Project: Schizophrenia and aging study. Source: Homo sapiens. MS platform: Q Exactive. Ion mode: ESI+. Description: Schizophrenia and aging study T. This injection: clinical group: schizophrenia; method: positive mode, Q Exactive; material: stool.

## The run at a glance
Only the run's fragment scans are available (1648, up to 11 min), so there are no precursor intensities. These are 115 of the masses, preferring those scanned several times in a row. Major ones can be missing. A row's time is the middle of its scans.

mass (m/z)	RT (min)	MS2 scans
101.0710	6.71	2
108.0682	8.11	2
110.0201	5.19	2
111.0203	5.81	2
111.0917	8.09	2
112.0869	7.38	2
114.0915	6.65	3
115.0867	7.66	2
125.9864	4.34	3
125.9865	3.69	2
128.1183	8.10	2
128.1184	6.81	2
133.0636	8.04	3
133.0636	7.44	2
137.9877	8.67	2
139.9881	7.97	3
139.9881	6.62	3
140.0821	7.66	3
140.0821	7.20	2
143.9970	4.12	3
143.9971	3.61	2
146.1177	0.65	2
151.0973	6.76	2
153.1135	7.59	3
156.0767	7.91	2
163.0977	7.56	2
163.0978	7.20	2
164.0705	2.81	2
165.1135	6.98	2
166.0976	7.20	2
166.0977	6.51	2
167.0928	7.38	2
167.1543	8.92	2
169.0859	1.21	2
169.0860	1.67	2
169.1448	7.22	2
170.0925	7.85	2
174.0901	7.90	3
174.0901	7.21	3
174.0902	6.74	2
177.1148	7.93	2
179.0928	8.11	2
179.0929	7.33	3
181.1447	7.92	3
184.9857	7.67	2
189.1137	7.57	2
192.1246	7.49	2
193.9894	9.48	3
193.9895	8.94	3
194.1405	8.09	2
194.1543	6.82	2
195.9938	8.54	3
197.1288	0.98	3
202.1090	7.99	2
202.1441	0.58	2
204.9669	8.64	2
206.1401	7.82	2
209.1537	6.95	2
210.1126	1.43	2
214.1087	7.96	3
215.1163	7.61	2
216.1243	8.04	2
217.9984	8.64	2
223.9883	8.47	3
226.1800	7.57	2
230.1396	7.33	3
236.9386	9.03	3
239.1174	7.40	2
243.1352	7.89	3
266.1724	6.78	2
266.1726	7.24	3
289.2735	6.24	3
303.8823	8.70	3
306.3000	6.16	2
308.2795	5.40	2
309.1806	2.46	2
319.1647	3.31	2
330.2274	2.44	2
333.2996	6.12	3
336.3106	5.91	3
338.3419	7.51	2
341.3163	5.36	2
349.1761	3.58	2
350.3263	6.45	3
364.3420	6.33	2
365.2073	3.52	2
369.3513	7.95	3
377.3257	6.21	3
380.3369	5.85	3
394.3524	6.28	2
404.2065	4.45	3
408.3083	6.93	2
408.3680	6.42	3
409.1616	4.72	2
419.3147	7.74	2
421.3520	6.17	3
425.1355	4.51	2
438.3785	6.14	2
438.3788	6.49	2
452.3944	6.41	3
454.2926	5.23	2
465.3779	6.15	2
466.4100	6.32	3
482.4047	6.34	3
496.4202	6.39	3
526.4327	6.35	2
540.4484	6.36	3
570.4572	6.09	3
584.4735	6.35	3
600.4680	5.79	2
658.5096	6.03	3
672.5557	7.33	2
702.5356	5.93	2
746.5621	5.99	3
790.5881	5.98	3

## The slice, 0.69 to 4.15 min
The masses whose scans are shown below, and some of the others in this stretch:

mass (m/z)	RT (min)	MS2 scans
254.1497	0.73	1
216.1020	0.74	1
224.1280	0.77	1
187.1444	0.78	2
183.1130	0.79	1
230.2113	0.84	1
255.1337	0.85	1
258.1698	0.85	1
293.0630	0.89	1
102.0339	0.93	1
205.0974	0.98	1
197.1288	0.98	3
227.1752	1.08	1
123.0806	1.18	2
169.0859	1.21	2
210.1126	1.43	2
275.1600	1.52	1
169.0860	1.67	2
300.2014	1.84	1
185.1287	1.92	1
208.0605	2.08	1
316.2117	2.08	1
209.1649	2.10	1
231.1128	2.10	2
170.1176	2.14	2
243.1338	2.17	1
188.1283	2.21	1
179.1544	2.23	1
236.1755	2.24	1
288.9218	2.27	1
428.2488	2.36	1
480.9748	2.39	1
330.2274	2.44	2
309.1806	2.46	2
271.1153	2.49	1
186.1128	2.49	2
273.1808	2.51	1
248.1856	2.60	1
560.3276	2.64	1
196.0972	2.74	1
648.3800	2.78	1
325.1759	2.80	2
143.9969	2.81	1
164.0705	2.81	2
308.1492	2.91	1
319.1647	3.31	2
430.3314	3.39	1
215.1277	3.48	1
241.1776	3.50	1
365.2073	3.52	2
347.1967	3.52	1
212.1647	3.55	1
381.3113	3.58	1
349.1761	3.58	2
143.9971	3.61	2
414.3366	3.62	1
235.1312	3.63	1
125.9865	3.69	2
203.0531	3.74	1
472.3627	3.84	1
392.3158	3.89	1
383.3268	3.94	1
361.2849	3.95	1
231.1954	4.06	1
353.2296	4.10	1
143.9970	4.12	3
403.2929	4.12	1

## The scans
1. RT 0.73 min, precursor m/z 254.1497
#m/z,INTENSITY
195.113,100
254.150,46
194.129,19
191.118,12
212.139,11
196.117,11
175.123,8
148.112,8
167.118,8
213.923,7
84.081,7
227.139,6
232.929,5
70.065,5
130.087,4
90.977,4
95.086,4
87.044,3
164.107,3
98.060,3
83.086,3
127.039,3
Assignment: C12H20N3O3+; most likely C12H19N3O3 as [M+H]+. No structure assigned. Estimated probability 0.93. Class: Carboxylic acids and derivatives.
Possible structures for C12H19N3O3 [M+H]+ (probability): CC(=O)NCCCC1NC(=O)C2CCCN2C1=O (in silico) 0.22; other 0.78
Fragment ions: 70.065: C4H8N+; 84.081: C5H10N+; 148.112: C10H14N+; 167.118: C9H15N2O+ (C3H5NO2 lost); 175.123: C11H15N2+ (CH5NO3 lost); 191.118: C11H15N2O+ (CH5NO2 lost); 194.129: C10H16N3O+ (C2H4O2 lost); 195.113: C10H15N2O2+ (C2H5NO lost); 212.139: C10H18N3O2+ (C2H2O lost); 227.139: C11H19N2O3+ (HCN lost); 254.150: C12H20N3O3+ (precursor)

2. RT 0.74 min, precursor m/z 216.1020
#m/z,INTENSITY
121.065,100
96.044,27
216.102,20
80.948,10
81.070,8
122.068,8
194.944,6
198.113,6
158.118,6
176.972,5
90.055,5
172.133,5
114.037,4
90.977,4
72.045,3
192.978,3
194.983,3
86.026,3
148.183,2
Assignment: The ion is C13H14NO2+. Estimated probability 0.99.
Fragment ions: 81.070: C6H9+; 90.055: C3H8NO2+; 96.044: C5H6NO+; 121.065: C8H9O+ (C5H5NO lost); 216.102: C13H14NO2+ (precursor)

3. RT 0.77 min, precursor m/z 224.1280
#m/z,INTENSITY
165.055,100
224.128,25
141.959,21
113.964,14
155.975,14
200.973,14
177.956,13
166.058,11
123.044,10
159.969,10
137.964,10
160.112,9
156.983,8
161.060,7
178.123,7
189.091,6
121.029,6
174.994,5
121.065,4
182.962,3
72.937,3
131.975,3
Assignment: The ion is C12H18NO3+. Estimated probability 0.95.
Fragment ions: 121.029: C7H5O2+; 121.065: C8H9O+; 123.044: C7H7O2+; 160.112: C11H14N+ (CH2O2 + H2O lost); 161.060: C10H9O2+; 165.055: C9H9O3+ (C3H9N lost); 178.123: C11H16NO+ (CH2O2 lost); 189.091: C12H13O2+ (H2O + NH3 lost); 224.128: C12H18NO3+ (precursor)

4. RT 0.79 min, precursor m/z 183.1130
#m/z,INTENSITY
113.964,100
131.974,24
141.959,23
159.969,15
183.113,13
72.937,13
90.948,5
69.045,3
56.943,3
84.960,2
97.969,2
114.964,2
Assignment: Reads as inorganic or metal-containing ion. Estimated probability 0.80.

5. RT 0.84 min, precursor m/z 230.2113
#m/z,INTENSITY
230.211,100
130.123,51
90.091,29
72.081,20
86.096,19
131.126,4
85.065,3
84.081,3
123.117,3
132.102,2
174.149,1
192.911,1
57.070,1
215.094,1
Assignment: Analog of 4-Hydroxy-1-(2-hydroxyethyl)-2,2,6,6-tetramethylpiperidine (CC1(C)CC(O)CC(C)(C)N1CCO); mass difference +28.0313, +C2H4. Likely C13H27NO2, observed as [M+H]+. The formula is firmer than the structure.
Fragment ions: 57.070: C4H9+; 72.081: C4H10N+; 84.081: C5H10N+; 85.065: C5H9O+; 86.096: C5H12N+; 90.091: C4H12NO+; 123.117: C9H15+; 130.123: C7H16NO+; 230.211: C13H28NO2+ (precursor)

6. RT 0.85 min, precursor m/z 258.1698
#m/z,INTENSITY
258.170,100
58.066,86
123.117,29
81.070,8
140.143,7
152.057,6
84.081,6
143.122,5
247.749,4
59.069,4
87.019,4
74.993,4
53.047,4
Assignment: C13H24NO4+; most likely C13H23NO4 as [M+H]+. No structure assigned. Estimated probability 0.98.
Possible structures for C13H23NO4 [M+H]+ (probability): 4-oxo-4-(2,2,6,6-tetramethylpiperidin-4-yl)oxybutanoic acid, CC1(C)CC(OC(=O)CCC(=O)O)CC(C)(C)N1 0.39; COC(=O)CC(=O)OC1CC(C)(C)NC(C)(C)C1 0.07; other 0.54
Fragment ions: 58.066: C3H8N+; 81.070: C6H9+; 84.081: C5H10N+; 123.117: C9H15+; 140.143: C9H18N+; 258.170: C13H24NO4+ (precursor)

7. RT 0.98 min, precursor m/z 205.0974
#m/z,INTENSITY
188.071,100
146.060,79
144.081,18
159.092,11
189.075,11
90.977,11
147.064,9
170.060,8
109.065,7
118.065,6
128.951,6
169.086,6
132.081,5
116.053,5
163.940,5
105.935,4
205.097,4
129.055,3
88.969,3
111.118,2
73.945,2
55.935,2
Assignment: Level 3: C11H12N2O2 | [M+H]+ | Tryptophan or isomer | NC(Cc1c[nH]c2ccccc12)C(=O)O Alternative with the same formula: O=C(O)CNCc1c[nH]c2ccccc12.
Fragment ions: 118.065: C8H8N+ (C3H5NO2 lost); 132.081: C9H10N+ (C2H3NO2 lost); 144.081: C10H10N+ (CH3NO2 lost); 146.060: C9H8NO+ (C2H5NO lost); 159.092: C10H11N2+ (CH2O2 lost); 170.060: C11H8NO+ (H2O + NH3 lost); 188.071: C11H10NO2+ (NH3 lost); 205.097: C11H13N2O2+ (precursor)

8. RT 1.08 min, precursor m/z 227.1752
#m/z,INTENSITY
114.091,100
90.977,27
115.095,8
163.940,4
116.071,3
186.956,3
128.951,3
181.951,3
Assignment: The ion is C12H23N2O2+. Estimated probability 0.98.
Fragment ions: 114.091: C6H12NO+

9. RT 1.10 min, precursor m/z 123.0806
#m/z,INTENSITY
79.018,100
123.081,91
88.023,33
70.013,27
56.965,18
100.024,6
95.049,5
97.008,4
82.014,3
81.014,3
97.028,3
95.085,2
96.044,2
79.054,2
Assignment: C8H11O+; most likely C8H10O as [M+H]+. No structure assigned. Estimated probability 0.98.
Fragment ions: 79.018: C5H3O+ (C3H8 lost); 95.049: C6H7O+ (C2H4 lost); 123.081: C8H11O+ (precursor)

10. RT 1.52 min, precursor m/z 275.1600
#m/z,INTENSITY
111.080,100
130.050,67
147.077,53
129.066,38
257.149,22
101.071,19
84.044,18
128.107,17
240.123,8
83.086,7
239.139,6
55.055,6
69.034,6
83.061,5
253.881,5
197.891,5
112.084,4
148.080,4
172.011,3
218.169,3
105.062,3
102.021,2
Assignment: C12H23N2O5+; most likely C12H22N2O5 as [M+H]+. No structure assigned. Estimated probability 0.99. Class: Carboxylic acids and derivatives.
Fragment ions: 55.055: C4H7+; 69.034: C4H5O+; 83.061: C4H7N2+; 83.086: C6H11+; 84.044: C4H6NO+; 101.071: C4H9N2O+; 111.080: C7H11O+; 128.107: C7H14NO+; 129.066: C5H9N2O2+; 130.050: C5H8NO3+; 147.077: C5H11N2O3+; 239.139: C12H19N2O3+ (2 H2O lost); 240.123: C12H18NO4+ (H2O + NH3 lost); 257.149: C12H21N2O4+ (H2O lost)

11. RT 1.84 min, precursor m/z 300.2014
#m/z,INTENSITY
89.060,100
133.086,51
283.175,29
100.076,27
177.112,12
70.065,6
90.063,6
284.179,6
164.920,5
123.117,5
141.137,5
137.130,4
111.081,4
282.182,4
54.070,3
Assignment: The ion is C12H30NO7+. Estimated probability 1.00. Class: Organooxygen compounds.
Fragment ions: 89.060: C4H9O2+; 111.081: C7H11O+; 123.117: C9H15+; 133.086: C6H13O3+; 283.175: C12H27O7+ (NH3 lost)

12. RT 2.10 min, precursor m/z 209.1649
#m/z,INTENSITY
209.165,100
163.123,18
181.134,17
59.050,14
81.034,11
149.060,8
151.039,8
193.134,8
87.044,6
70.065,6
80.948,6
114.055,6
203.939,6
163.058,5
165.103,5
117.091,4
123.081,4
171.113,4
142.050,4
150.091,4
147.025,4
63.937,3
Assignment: C12H21N2O+; most likely C12H20N2O as [M+H]+. No structure assigned. Estimated probability 0.79.
Fragment ions: 59.050: C3H7O+; 70.065: C4H8N+; 81.034: C5H5O+; 123.081: C8H11O+ (C4H10N2 lost); 150.091: C9H12NO+ (C3H9N lost); 163.123: C10H15N2+ (C2H6O lost); 165.103: C9H13N2O+ (C3H8 lost); 181.134: C10H17N2O+ (C2H4 lost); 193.134: C11H17N2O+ (CH4 lost); 209.165: C12H21N2O+ (precursor)

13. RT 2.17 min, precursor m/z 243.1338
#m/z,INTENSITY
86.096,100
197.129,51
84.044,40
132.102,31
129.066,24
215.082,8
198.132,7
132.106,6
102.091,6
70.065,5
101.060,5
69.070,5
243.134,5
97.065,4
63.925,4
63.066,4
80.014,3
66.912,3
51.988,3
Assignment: Level 3: related to the [M+H]+ ion of Pyroglutamylvaline, CC(C)C(NC(=O)C1CCC(=O)N1)C(=O)O, with +CH2 (+14.0157 Da). Formula C11H18N2O4, [M+H]+. The scaffold is a hypothesis.
Fragment ions: 69.070: C5H9+; 70.065: C4H8N+; 84.044: C4H6NO+; 86.096: C5H12N+; 129.066: C5H9N2O2+; 132.102: C6H14NO2+; 197.129: C10H17N2O2+ (CH2O2 lost); 243.134: C11H19N2O4+ (precursor)

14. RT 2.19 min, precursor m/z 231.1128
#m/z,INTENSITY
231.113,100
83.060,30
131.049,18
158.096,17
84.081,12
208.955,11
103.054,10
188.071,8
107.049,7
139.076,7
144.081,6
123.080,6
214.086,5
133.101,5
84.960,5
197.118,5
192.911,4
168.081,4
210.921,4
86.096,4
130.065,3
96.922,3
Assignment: C13H15N2O2+; most likely C13H14N2O2 as [M+H]+. No structure assigned. Estimated probability 0.84.
Possible structures for C13H14N2O2 [M+H]+ (probability): 2-(2-methylimidazol-1-yl)-3-phenylpropanoic acid, Cc1nccn1C(Cc1ccccc1)C(=O)O 0.07; Tetrahydroharman-3-carboxylic acid, CC1NC(C(=O)O)Cc2c1[nH]c1ccccc21 0.03; 3-phenyl-2-(1H-pyrrol-2-ylamino)propanoic acid, O=C(O)C(Cc1ccccc1)Nc1ccc[nH]1 0.03; other 0.87
Fragment ions: 83.060: C4H7N2+; 84.081: C5H10N+; 103.054: C8H7+; 107.049: C7H7O+; 123.080: C8H11O+; 130.065: C9H8N+; 131.049: C9H7O+; 133.101: C10H13+ (C3H2N2O2 lost); 139.076: C8H11O2+ (C5H4N2 lost); 144.081: C10H10N+ (C3H5NO2 lost); 158.096: C11H12N+ (C2H3NO2 lost); 168.081: C12H10N+ (CH5NO2 lost); 188.071: C11H10NO2+ (C2H5N lost); 214.086: C13H12NO2+ (NH3 lost); 231.113: C13H15N2O2+ (precursor)

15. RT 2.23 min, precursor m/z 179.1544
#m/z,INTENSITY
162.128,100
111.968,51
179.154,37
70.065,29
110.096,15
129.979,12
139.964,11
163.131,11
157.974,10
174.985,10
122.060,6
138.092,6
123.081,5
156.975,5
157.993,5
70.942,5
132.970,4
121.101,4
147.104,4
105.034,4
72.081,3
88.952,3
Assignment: The ion is C11H19N2+. Estimated probability 0.99.
Fragment ions: 70.065: C4H8N+; 110.096: C7H12N+ (C4H7N lost); 121.101: C9H13+ (C2H6N2 lost); 162.128: C11H16N+ (NH3 lost); 179.154: C11H19N2+ (precursor)

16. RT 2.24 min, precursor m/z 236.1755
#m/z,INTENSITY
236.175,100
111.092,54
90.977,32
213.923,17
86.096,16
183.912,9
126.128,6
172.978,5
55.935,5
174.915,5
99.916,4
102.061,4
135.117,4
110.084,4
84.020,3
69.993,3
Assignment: The ion is C13H22N3O+. This scan alone may not settle the call. Estimated probability 0.97.
Fragment ions: 86.096: C5H12N+; 111.092: C6H11N2+; 126.128: C8H16N+; 135.117: C10H15+; 236.175: C13H22N3O+ (precursor)

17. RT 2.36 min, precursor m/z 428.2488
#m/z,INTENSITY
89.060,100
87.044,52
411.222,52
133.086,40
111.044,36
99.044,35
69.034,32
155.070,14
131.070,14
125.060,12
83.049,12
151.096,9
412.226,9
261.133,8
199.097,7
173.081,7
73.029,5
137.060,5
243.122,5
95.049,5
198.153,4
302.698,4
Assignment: C18H38NO10+; most likely C18H34O10 as [M+NH4]+. No structure assigned. Estimated probability 0.85.
Possible structures for C18H34O10 [M+NH4]+ (probability): OCCOCCOCCOC1COC2C(OCCOCCOCCO)COC12 (in silico) 0.15; other 0.85
Fragment ions: 69.034: C4H5O+; 73.029: C3H5O2+; 83.049: C5H7O+; 87.044: C4H7O2+; 89.060: C4H9O2+; 95.049: C6H7O+; 99.044: C5H7O2+; 111.044: C6H7O2+; 125.060: C7H9O2+; 131.070: C6H11O3+; 133.086: C6H13O3+; 137.060: C8H9O2+; 151.096: C6H15O4+; 155.070: C8H11O3+; 173.081: C8H13O4+; 199.097: C10H15O4+; 411.222: C18H35O10+ (NH3 lost)

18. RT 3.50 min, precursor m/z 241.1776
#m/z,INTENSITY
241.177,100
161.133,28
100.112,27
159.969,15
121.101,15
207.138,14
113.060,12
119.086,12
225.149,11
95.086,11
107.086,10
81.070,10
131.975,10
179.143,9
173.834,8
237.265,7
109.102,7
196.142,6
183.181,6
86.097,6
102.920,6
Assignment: No formula scored well. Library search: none.

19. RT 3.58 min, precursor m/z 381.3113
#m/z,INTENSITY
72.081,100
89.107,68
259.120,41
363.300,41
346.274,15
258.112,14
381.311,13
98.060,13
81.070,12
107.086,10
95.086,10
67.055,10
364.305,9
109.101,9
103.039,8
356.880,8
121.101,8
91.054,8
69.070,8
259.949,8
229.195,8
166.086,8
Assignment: C22H41N2O3+; most likely C22H40N2O3 as [M+H]+. No structure assigned. Estimated probability 0.78.
Fragment ions: 67.055: C5H7+; 69.070: C5H9+; 72.081: C4H10N+; 81.070: C6H9+; 89.107: C4H13N2+; 91.054: C7H7+; 95.086: C7H11+; 98.060: C5H8NO+; 103.039: C4H7O3+; 107.086: C8H11+; 109.101: C8H13+; 121.101: C9H13+; 166.086: C9H12NO2+; 346.274: C22H36NO2+ (H2O + NH3 lost); 363.300: C22H39N2O2+ (H2O lost); 381.311: C22H41N2O3+ (precursor)

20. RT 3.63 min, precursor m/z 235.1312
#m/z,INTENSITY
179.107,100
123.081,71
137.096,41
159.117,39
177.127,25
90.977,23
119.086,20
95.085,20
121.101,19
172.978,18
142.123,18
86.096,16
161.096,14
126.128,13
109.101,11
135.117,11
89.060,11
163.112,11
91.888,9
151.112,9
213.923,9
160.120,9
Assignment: By mass alone: 163.112 C11H15O+, 159.117 C12H15+, 151.112 C10H15O+, 142.123 C8H16NO+, 137.096 C9H13O+, 135.117 C10H15+, 126.128 C8H16N+, 123.081 C8H11O+, 121.101 C9H13+, 119.086 C9H11+, 109.101 C8H13+, 95.085 C7H11+, 89.060 C4H9O2+, 86.096 C5H12N+. Possible markers: 86.096 (leucine or isoleucine immonium). No formula scored well. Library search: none.

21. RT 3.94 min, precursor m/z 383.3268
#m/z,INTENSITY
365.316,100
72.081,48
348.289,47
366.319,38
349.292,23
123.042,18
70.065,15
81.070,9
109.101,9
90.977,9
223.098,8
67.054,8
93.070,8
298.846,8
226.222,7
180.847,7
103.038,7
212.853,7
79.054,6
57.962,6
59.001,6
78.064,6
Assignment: C22H43N2O3+; most likely C22H42N2O3 as [M+H]+. No structure assigned. Estimated probability 0.88.
Fragment ions: 67.054: C5H7+; 70.065: C4H8N+; 72.081: C4H10N+; 79.054: C6H7+; 81.070: C6H9+; 93.070: C7H9+; 103.038: C4H7O3+; 109.101: C8H13+; 348.289: C22H38NO2+ (H2O + NH3 lost); 365.316: C22H41N2O2+ (H2O lost)

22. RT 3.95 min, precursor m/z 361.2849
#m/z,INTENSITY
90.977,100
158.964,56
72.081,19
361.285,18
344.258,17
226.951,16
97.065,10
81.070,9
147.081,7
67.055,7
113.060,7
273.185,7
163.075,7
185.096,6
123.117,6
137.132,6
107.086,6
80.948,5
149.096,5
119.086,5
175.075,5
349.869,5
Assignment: The ion is C22H37N2O2+. This scan alone may not settle the call. Some main peaks are unassigned, so the spectrum may be mixed.

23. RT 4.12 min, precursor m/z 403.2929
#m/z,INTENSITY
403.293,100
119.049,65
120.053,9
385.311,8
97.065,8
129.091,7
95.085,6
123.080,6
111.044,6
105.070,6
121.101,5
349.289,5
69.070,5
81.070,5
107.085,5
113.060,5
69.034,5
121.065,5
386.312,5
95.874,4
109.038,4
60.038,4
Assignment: C22H40N2NaO3+; most likely C22H40N2O3 as [M+Na]+. No structure assigned. This ion alone may not settle the call. Estimated probability 0.88.
Fragment ions: 69.034: C4H5O+; 69.070: C5H9+; 81.070: C6H9+; 95.085: C7H11+; 97.065: C6H9O+; 105.070: C8H9+; 107.085: C8H11+; 111.044: C6H7O2+; 113.060: C6H9O2+; 119.049: C8H7O+; 121.065: C8H9O+; 121.101: C9H13+; 123.080: C8H11O+; 129.091: C7H13O2+; 403.293: C22H40N2NaO3+ (precursor)

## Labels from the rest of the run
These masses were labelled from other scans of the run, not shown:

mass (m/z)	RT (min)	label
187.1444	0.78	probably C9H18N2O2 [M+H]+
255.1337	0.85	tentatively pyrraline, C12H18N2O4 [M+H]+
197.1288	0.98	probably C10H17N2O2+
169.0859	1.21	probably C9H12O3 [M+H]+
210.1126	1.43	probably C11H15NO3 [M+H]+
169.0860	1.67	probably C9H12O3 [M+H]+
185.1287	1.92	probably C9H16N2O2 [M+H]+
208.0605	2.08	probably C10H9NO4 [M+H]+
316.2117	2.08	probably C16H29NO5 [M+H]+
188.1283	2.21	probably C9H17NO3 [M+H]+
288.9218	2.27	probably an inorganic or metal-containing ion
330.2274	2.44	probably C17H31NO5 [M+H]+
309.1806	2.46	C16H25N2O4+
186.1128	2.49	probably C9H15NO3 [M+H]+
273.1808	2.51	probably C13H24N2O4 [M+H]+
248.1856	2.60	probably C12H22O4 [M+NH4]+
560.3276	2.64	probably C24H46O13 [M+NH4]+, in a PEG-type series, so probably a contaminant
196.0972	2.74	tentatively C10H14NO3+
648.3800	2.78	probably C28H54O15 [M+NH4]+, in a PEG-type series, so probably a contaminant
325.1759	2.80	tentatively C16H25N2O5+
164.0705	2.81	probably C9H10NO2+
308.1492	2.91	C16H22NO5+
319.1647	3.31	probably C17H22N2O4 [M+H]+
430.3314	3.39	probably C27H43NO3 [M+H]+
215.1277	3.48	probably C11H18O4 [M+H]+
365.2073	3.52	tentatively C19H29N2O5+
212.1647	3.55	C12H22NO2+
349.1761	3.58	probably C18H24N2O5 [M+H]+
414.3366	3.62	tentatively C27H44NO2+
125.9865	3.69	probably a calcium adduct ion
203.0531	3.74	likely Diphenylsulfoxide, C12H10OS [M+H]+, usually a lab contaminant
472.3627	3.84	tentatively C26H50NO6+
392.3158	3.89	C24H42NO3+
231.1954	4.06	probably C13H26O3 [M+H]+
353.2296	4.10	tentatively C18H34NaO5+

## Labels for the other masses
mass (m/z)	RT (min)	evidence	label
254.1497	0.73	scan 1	probably C12H19N3O3 [M+H]+
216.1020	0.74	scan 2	C13H14NO2+
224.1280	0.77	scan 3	C12H18NO3+
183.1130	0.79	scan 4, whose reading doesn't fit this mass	unassigned
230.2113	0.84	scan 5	probably C13H27NO2 [M+H]+
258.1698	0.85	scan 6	probably C13H23NO4 [M+H]+
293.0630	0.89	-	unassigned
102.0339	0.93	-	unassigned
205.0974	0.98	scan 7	tentatively Tryptophan or an isomer, C11H12N2O2 [M+H]+
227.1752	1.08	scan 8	C12H23N2O2+
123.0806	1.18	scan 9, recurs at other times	probably C8H10O [M+H]+ (perhaps background, or a peak's tail)
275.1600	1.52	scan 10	probably C12H22N2O5 [M+H]+
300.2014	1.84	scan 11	C12H30NO7+
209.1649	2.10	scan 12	probably C12H20N2O [M+H]+
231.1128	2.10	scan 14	probably C13H14N2O2 [M+H]+
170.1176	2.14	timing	probably [M+H-H2O]+ of the molecule that gives 188.1283 (C9H17NO3)
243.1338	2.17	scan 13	probably C11H18N2O4 [M+H]+
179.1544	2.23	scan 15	C11H19N2+
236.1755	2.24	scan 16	probably C13H22N3O+
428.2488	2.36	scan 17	probably C18H34O10 [M+NH4]+, in a PEG-type series, so probably a contaminant
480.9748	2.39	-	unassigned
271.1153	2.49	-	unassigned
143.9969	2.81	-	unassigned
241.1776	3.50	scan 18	unassigned
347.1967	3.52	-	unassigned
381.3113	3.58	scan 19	probably C22H40N2O3 [M+H]+
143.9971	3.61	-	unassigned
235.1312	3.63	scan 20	unassigned
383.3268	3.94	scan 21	probably C22H42N2O3 [M+H]+
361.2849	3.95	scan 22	probably C22H37N2O2+ (the spectrum may be mixed)
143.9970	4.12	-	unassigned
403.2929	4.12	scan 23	probably C22H40N2O3 [M+Na]+

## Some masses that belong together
- At 2.21 min, 2 masses probably come from one molecule, C9H17NO3: 188.1283 [M+H]+ and 170.1176 [M+H-H2O]+.